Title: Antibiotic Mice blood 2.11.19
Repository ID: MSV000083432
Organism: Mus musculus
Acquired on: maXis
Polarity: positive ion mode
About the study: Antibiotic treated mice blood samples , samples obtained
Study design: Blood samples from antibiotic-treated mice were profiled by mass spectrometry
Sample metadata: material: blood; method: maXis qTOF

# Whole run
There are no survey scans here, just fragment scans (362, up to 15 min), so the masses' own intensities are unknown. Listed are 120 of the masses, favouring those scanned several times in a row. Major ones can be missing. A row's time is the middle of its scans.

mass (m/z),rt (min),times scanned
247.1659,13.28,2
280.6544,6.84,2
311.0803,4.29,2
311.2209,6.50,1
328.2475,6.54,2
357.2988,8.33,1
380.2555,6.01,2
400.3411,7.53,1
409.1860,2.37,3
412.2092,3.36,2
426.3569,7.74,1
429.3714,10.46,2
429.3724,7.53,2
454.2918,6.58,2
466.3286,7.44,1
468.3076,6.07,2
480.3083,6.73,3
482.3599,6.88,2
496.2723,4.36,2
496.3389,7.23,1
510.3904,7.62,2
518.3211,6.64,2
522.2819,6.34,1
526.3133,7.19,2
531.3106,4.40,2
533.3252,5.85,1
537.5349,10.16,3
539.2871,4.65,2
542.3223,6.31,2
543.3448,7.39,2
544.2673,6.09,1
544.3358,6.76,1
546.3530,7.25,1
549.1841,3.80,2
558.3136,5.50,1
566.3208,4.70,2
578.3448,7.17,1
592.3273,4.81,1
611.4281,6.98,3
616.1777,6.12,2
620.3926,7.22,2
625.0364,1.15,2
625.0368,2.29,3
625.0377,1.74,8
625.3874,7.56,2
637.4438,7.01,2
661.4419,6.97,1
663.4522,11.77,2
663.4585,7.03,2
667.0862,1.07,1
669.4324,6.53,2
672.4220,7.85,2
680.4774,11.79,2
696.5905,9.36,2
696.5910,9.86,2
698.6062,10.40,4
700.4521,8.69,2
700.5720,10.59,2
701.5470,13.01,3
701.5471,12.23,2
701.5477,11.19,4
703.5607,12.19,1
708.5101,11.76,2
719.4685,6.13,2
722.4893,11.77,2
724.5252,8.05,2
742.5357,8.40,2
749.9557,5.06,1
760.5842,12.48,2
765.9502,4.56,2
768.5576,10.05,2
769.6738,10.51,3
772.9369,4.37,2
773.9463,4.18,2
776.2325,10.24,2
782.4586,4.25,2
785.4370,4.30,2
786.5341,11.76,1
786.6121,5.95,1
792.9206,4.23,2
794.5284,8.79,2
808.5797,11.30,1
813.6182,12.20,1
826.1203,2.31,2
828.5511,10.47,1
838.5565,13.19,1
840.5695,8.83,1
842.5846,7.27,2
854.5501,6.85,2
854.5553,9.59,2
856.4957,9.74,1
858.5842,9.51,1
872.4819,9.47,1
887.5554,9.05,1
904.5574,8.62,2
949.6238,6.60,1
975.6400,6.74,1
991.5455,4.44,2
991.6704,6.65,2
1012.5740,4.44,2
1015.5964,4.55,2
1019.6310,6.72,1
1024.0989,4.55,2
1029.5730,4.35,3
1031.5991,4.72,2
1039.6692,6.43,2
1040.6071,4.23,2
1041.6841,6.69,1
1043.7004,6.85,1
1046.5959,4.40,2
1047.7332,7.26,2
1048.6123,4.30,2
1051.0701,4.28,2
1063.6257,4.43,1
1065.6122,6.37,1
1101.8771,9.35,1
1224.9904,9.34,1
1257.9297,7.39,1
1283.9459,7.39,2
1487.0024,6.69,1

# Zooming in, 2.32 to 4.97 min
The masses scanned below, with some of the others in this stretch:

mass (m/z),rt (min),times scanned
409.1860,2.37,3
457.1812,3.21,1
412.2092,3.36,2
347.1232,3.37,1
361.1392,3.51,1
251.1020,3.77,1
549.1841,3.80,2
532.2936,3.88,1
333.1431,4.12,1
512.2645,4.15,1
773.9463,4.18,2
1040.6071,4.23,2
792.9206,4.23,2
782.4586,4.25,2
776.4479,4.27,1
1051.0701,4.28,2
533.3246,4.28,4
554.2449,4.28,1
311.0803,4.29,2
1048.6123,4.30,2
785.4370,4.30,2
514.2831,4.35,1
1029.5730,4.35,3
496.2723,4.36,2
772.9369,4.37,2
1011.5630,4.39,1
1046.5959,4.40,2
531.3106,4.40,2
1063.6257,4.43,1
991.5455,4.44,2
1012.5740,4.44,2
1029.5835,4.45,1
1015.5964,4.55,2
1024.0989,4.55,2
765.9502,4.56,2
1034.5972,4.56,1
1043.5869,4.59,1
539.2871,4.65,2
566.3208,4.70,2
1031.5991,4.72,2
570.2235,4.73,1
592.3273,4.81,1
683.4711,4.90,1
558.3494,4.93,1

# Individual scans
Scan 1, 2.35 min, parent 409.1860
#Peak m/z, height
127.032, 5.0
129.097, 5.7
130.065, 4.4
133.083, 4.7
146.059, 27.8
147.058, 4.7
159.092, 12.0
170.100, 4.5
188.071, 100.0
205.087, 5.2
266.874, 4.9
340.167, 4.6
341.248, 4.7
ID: Ion formula C22H25N4O4+; adduct and structure open. (p = 0.99). Class: Indoles and derivatives.
Peak formulas, by exact mass: m/z 130.065 C9H8N+; m/z 159.092 C10H11N2+; m/z 188.071 C11H10NO2+

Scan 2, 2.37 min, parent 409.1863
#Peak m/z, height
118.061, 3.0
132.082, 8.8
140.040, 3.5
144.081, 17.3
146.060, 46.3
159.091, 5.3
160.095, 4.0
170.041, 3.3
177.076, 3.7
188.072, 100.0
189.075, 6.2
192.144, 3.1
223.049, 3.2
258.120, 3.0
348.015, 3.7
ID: Ion formula C22H25N4O4+; adduct and structure open. (p = 0.99). Class: Indoles and derivatives.
Peak formulas, by exact mass: m/z 144.081 C10H10N+; m/z 146.060 C9H8NO+; m/z 159.091 C10H11N2+; m/z 188.072 C11H10NO2+

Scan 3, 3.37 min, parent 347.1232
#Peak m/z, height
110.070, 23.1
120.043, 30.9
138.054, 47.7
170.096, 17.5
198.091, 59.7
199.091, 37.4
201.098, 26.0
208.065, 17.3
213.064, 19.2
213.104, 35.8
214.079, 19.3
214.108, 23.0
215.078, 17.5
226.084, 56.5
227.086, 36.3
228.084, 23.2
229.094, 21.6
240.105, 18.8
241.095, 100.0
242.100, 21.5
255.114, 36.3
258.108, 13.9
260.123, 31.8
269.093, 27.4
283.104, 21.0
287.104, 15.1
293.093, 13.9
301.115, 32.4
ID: Best ion formula, uncertain: C17H19N2O6+. (p = 0.70).
Peak formulas, by exact mass: m/z 120.043 C7H6NO+; m/z 138.054 C7H8NO2+; m/z 170.096 C12H12N+; m/z 198.091 C13H12NO+; m/z 213.064 C12H9N2O2+; m/z 228.084 C10H14NO5+; m/z 241.095 C14H13N2O2+; m/z 255.114 C15H15N2O2+ (loss of C2H4O4); m/z 269.093 C15H13N2O3+ (loss of C2H6O3); m/z 287.104 C15H15N2O4+ (loss of C2H4O2); m/z 293.093 C17H13N2O3+ (loss of 3 H2O); m/z 301.115 C16H17N2O4+ (loss of CH2O2)

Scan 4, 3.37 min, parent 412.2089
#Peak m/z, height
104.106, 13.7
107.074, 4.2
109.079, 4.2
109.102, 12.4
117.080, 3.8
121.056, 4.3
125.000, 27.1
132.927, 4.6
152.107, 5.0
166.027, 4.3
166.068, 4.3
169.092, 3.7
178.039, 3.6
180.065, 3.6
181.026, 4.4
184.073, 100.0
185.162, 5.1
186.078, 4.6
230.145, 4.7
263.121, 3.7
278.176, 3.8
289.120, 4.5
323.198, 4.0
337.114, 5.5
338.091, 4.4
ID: Ion C17H35NO8P+, likely [M+H]+ of C17H34NO8P; structure open. (p = 0.88).
Peak formulas, by exact mass: m/z 104.106 C5H14NO+; m/z 125.000 C2H6O4P+; m/z 152.107 C9H14NO+; m/z 181.026 C5H10O5P+

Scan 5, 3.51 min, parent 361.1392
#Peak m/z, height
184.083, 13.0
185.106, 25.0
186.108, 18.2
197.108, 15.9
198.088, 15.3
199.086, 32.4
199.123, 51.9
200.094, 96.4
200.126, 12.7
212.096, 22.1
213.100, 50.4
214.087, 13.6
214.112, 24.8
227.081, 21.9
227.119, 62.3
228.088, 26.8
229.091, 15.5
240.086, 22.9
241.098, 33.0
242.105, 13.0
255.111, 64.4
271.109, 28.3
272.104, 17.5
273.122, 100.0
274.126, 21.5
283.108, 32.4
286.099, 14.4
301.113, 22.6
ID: Best ion formula, uncertain: C18H21N2O6+. (p = 0.69).
Peak formulas, by exact mass: m/z 185.106 C12H13N2+; m/z 197.108 C13H13N2+; m/z 199.086 C12H11N2O+; m/z 199.123 C13H15N2+; m/z 214.087 C13H12NO2+; m/z 227.081 C13H11N2O2+; m/z 227.119 C14H15N2O+; m/z 228.088 C10H14NO5+; m/z 240.086 C11H14NO5+; m/z 241.098 C14H13N2O2+; m/z 255.111 C15H15N2O2+; m/z 271.109 C15H15N2O3+ (loss of C3H6O3); m/z 273.122 C15H17N2O3+ (loss of C3H4O3); m/z 283.108 C16H15N2O3+ (loss of C2H6O3)

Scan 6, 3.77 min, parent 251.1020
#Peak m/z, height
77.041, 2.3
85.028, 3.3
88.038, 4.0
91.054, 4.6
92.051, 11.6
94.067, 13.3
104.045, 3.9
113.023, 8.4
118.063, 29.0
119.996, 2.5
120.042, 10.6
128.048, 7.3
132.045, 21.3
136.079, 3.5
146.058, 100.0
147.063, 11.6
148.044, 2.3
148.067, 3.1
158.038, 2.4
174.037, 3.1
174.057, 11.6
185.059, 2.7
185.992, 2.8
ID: Likely 2-acetamido-4-(2-aminophenyl)-4-oxobutanoic acid, CC(=O)NC(CC(=O)c1ccccc1N)C(=O)O (C12H14N2O4, [M+H]+). (p = 0.82). Class: Organooxygen compounds.
Peak formulas, by exact mass: m/z 88.038 C3H6NO2+; m/z 91.054 C7H7+; m/z 113.023 C5H5O3+; m/z 128.048 C9H6N+; m/z 132.045 C8H6NO+; m/z 146.058 C9H8NO+
Possible structures for C12H14N2O4 [M+H]+ (probability): 2-acetamido-4-(2-aminophenyl)-4-oxobutanoic acid, CC(=O)NC(CC(=O)c1ccccc1N)C(=O)O 82%; other 18%

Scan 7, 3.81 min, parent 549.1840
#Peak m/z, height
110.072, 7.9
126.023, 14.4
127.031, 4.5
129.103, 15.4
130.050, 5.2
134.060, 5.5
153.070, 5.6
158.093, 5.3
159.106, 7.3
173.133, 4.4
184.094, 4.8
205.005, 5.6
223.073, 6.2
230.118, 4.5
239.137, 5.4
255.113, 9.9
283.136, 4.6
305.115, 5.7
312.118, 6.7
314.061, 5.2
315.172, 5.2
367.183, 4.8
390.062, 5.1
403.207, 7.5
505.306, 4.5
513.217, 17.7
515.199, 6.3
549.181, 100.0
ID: Losses from the precursor: H2S to 515.199. By mass alone: 173.133 C13H17+, 130.050 C5H8NO3+, 129.103 C6H13N2O+. No formula scored well. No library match.

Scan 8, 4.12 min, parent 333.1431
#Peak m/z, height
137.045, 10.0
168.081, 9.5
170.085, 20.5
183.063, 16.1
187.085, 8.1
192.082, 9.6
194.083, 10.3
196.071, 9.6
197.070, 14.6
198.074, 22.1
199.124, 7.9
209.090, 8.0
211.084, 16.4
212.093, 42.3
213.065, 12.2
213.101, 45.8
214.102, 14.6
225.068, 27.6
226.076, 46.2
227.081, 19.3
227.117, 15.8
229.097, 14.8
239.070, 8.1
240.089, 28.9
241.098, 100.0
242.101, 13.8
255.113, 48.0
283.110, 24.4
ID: Ion C17H21N2O5+, likely [M+H]+ of C17H20N2O5; structure open. (p = 0.87).
Peak formulas, by exact mass: m/z 137.045 C4H9O5+; m/z 168.081 C12H10N+; m/z 197.070 C12H9N2O+; m/z 212.093 C10H14NO4+; m/z 213.065 C12H9N2O2+; m/z 213.101 C13H13N2O+; m/z 227.117 C14H15N2O+; m/z 229.097 C13H13N2O2+; m/z 239.070 C15H11O3+; m/z 241.098 C14H13N2O2+ (loss of C3H8O3); m/z 255.113 C15H15N2O2+ (loss of C2H6O3)

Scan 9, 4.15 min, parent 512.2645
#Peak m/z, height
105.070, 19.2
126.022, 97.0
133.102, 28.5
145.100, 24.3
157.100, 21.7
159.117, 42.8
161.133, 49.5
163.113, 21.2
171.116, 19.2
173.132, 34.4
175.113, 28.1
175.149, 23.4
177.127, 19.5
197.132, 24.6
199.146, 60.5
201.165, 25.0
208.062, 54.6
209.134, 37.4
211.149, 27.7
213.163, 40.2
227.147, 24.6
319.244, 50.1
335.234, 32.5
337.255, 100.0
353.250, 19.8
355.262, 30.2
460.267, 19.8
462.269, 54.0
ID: By mass alone: 161.133 C12H17+, 159.117 C12H15+, 133.102 C10H13+, 105.070 C8H9+. Tentative formulas, best first: C26H42NO7S+ 0.12. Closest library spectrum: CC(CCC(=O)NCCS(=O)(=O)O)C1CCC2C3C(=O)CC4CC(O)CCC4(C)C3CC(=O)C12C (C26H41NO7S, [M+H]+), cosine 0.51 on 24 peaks; too weak to name it.

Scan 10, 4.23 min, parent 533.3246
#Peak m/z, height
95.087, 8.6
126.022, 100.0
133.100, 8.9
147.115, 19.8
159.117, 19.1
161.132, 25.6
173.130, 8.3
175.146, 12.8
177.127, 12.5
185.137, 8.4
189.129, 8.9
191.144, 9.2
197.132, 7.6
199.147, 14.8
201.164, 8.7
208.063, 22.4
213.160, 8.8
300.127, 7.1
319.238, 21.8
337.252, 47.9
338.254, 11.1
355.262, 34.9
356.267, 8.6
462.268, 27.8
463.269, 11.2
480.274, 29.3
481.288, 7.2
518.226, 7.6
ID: Tentative: taurohyocholic acid (C26H45NO7S, [M+NH4]+), CC(CCC(=O)NCCS(=O)(=O)O)C1CCC2C3C(O)C(O)C4CC(O)CCC4(C)C3CCC12C, or a close isomer. Alternative with the same formula: (((3a,4b,7a)-3,4,7-trihydroxy-24-oxocholan-24-yl)amino)ethanesulfonic acid (CC(CCC(=O)NCCS(=O)(=O)O)C1CCC2C3C(O)CC4C(O)C(O)CCC4(C)C3CCC12C).
Peak formulas, by exact mass: m/z 126.022 C2H8NO3S+; m/z 133.100 C10H13+; m/z 159.117 C12H15+; m/z 161.132 C12H17+; m/z 175.146 C13H19+; m/z 177.127 C12H17O+; m/z 185.137 C11H21S+; m/z 189.129 C13H17O+; m/z 197.132 C15H17+; m/z 199.147 C15H19+; m/z 201.164 C15H21+; m/z 208.063 C7H14NO4S+; m/z 213.160 C11H21N2O2+; m/z 319.238 C19H31N2O2+; m/z 355.262 C24H35O2+

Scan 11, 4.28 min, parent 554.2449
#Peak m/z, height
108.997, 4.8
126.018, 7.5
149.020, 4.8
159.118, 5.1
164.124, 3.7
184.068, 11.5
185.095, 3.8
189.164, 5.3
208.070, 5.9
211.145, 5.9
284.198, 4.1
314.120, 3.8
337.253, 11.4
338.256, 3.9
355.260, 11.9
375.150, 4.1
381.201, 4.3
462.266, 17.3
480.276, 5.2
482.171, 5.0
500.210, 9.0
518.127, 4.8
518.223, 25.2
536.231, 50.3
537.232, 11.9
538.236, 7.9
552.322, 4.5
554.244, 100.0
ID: Losses from the precursor: H2O to 536.231, 2 H2O to 518.223, 3 H2O to 500.210. No formula scored well. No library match.

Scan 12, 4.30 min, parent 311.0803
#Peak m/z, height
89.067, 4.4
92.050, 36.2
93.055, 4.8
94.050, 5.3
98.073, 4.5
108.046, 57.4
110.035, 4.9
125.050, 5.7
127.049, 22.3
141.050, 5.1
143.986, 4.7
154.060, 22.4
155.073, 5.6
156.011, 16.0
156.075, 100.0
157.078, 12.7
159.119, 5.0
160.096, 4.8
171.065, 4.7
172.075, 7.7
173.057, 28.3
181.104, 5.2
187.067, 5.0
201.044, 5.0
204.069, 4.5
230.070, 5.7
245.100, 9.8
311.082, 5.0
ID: Level 3: C12H14N4O4S | [M+H]+ | Sulfadimethoxine or isomer | c1(OC)cc(NS(=O)(=O)c2ccc(N)cc2)nc(OC)n1 Could also be Sulfadoxine (COc1ncnc(NS(=O)(=O)c2ccc(N)cc2)c1OC).
Peak formulas, by exact mass: m/z 92.050 C6H6N+; m/z 154.060 C6H8N3O2+; m/z 156.011 C6H6NO2S+; m/z 156.075 C6H10N3O2+; m/z 311.082 C12H15N4O4S+ precursor

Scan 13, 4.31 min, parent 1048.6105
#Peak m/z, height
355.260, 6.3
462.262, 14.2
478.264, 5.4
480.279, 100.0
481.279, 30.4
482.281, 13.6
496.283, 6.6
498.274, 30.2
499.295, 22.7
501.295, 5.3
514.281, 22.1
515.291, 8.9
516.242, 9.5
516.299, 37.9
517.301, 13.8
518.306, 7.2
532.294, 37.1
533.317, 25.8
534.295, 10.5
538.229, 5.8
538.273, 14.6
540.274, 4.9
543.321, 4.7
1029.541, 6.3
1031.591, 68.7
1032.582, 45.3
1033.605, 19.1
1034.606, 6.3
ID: Ion formula C52H94N3O14S2+; adduct and structure open. Another ion of the same compound would help confirm this. (p = 0.95).
Peak formulas, by exact mass: m/z 1031.591 C52H91N2O14S2+ (loss of NH3); m/z 1032.582 C51H90N3O14S2+ (loss of CH4)

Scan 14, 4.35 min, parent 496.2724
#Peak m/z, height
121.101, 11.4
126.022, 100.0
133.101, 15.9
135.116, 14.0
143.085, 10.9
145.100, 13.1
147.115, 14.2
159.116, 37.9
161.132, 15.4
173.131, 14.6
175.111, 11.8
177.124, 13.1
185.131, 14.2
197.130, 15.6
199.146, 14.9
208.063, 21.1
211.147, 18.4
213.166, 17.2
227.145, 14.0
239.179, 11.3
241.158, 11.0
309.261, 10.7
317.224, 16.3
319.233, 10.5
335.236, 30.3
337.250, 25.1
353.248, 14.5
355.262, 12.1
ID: Ion formula C26H42NO6S+; adduct and structure open. (p = 1.00). Class: Steroids and steroid derivatives.
Peak formulas, by exact mass: m/z 121.101 C9H13+; m/z 126.022 C2H8NO3S+; m/z 133.101 C10H13+; m/z 135.116 C10H15+; m/z 143.085 C11H11+; m/z 145.100 C11H13+; m/z 147.115 C11H15+; m/z 159.116 C12H15+; m/z 161.132 C12H17+; m/z 173.131 C13H17+; m/z 175.111 C12H15O+; m/z 185.131 C14H17+; m/z 197.130 C15H17+; m/z 199.146 C15H19+; m/z 208.063 C7H14NO4S+; m/z 211.147 C16H19+; m/z 213.166 C13H25S+; m/z 227.145 C13H23OS+; m/z 239.179 C18H23+; m/z 241.158 C17H21O+; m/z 309.261 C20H37S+; m/z 317.224 C24H29+; m/z 335.236 C24H31O+; m/z 337.250 C24H33O+; m/z 355.262 C24H35O2+

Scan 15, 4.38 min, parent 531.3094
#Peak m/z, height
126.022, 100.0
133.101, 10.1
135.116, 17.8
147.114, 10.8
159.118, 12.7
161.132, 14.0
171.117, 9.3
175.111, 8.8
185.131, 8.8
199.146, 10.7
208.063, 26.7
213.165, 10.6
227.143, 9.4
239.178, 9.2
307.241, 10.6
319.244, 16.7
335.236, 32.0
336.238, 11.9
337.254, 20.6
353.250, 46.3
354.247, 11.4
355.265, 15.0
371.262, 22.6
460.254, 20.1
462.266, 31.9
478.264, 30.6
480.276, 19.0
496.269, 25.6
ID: Best ion formula, uncertain: C26H47N2O7S+. (p = 0.67). Class: Steroids and steroid derivatives.
Peak formulas, by exact mass: m/z 126.022 C2H8NO3S+; m/z 133.101 C10H13+; m/z 135.116 C10H15+; m/z 161.132 C12H17+; m/z 171.117 C13H15+; m/z 175.111 C12H15O+; m/z 185.131 C14H17+; m/z 199.146 C15H19+; m/z 208.063 C7H14NO4S+; m/z 227.143 C16H19O+; m/z 239.178 C18H23+; m/z 371.262 C21H39O3S+; m/z 460.254 C26H38NO4S+; m/z 478.264 C26H40NO5S+ (loss of 2 H2O + NH3); m/z 496.269 C26H42NO6S+ (loss of H2O + NH3)
Possible structures for C26H43NO7S [M+NH4]+ (probability): CC(CCC(=O)NCCS(=O)(=O)O)C1CCC2C3C(=O)C(O)C4CC(O)CCC4(C)C3CCC12C (in silico) 14%; other 86%

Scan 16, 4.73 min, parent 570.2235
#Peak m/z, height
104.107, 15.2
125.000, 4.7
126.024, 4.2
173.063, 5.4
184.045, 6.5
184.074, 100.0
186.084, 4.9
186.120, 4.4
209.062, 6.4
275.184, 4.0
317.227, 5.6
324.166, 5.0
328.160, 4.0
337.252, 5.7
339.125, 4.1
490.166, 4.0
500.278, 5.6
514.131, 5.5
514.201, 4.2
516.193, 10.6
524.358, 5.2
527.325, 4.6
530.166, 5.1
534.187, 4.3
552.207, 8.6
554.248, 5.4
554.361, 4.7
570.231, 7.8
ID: Losses from the precursor: 3 H2O to 516.193. By mass alone: 104.107 C5H14NO+. Often a marker: 104.107 (choline); isomers are possible. No formula scored well. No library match.

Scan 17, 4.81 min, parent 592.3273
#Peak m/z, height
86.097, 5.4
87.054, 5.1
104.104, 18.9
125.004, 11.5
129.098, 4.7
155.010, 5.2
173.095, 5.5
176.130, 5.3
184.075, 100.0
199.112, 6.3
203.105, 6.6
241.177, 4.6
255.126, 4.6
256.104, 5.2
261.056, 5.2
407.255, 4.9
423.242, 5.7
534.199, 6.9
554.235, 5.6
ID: Ion C28H51NO10P+, likely [M+H]+ of C28H50NO10P; structure open. This scan alone may not settle the call. (p = 0.90).
Peak formulas, by exact mass: m/z 86.097 C5H12N+; m/z 155.010 C3H8O5P+; m/z 173.095 C12H13O+; m/z 199.112 C14H15O+; m/z 203.105 C13H15O2+; m/z 261.056 C17H9O3+
Possible structures for C28H50NO10P [M+H]+ (probability): 2-(prostaglandin E2)-glycero-3-phosphocholine, CCCCCC(O)C=CC1C(O)CC(=O)C1CC=CCCCC(=O)OC(CO)COP(=O)([O-])OCC[N+](C)(C)C 23%; 2-(prostaglandin H2)-glycero-3-phosphocholine, CCCCCC(O)C=CC1C2CC(OO2)C1CC=CCCCC(=O)OC(CO)COP(=O)([O-])OCC[N+](C)(C)C 18%; other 59%

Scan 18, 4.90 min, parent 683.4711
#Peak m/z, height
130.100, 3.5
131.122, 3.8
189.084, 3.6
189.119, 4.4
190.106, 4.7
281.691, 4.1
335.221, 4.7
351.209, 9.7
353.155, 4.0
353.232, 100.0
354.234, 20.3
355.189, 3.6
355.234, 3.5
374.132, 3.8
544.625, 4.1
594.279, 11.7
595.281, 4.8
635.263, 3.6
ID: Best ion formula, uncertain: C36H68NaO10+. (p = 0.52).
Peak formulas, by exact mass: m/z 353.232 C20H33O5+

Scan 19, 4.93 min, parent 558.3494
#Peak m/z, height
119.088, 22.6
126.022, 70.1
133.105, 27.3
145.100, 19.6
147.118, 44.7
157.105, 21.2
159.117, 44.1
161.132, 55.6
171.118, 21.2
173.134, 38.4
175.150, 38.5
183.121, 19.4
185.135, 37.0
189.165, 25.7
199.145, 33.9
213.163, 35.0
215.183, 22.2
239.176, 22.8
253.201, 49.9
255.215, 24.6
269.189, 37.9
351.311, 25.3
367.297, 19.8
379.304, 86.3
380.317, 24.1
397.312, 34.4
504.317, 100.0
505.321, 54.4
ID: Ion C29H52NO7S+, likely [M+H]+ of C29H51NO7S; structure open. (p = 0.83). Class: Steroids and steroid derivatives.
Peak formulas, by exact mass: m/z 119.088 C6H15S+; m/z 126.022 C2H8NO3S+; m/z 133.105 C7H17S+; m/z 145.100 C11H13+; m/z 157.105 C9H17S+; m/z 159.117 C12H15+; m/z 161.132 C12H17+; m/z 171.118 C13H15+; m/z 175.150 C10H23S+; m/z 183.121 C11H19S+; m/z 185.135 C11H21S+; m/z 189.165 C11H25S+; m/z 213.163 C16H21+; m/z 215.183 C13H27S+; m/z 255.215 C16H31S+; m/z 269.189 C19H25O+; m/z 367.297 C26H39O+; m/z 380.317 C23H42NO3+; m/z 504.317 C29H46NO4S+ (loss of 3 H2O); m/z 505.321 C26H49O7S+ (loss of C3H3N)
Possible structures for C29H51NO7S [M+H]+ (probability): CC(CCCC(C)C1CCC2C3C(O)CC4CC(O)CC(O)C4(C)C3CCC12C)C(=O)NCCS(=O)(=O)O 8%; CC(CCCC(C)C1CCC2C3C(O)CC4CC(O)CCC4(C)C3CC(O)C12C)C(=O)NCCS(=O)(=O)O 4%; other 88%

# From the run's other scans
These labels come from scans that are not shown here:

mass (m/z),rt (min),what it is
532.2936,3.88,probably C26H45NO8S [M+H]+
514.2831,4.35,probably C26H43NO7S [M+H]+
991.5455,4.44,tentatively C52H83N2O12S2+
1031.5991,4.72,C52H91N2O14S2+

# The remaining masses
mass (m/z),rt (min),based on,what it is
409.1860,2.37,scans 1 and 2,C22H25N4O4+
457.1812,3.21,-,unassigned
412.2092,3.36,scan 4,probably C17H34NO8P [M+H]+
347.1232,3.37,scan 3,tentatively C17H19N2O6+
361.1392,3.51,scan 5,tentatively C18H21N2O6+
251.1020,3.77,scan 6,"likely 2-acetamido-4-(2-aminophenyl)-4-oxobutanoic acid, C12H14N2O4 [M+H]+"
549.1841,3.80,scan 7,unassigned
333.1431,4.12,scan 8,probably C17H20N2O5 [M+H]+
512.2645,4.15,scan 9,unassigned
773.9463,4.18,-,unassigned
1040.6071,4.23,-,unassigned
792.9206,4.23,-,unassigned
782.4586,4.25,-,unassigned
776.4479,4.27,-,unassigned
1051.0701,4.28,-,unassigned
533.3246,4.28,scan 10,"tentatively taurohyocholic acid or an isomer, C26H45NO7S [M+NH4]+"
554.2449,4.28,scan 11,unassigned
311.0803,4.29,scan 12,"tentatively Sulfadimethoxine or an isomer, C12H14N4O4S [M+H]+, often an added standard"
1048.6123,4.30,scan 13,probably C52H94N3O14S2+
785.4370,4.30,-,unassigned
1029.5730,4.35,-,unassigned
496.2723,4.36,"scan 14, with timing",probably [M+H-H2O]+ of the molecule that gives 514.2831 (C26H43NO7S)
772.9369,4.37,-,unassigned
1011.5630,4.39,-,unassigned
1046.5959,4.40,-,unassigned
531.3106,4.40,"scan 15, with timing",probably [M+NH4]+ of the molecule that gives 514.2831 (C26H43NO7S)
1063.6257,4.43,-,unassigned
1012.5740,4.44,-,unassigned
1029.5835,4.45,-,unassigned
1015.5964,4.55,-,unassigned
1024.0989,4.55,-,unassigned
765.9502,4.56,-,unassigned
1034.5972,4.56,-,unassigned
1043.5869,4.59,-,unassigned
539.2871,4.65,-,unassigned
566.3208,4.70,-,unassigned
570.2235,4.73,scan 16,unassigned
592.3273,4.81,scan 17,probably C28H50NO10P [M+H]+
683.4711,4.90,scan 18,tentatively C36H68NaO10+
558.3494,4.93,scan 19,probably C29H51NO7S [M+H]+

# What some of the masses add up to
- At 4.35 min, 3 masses probably come from one molecule, C26H43NO7S: 514.2831 [M+H]+, 531.3106 [M+NH4]+ and 496.2723 [M+H-H2O]+.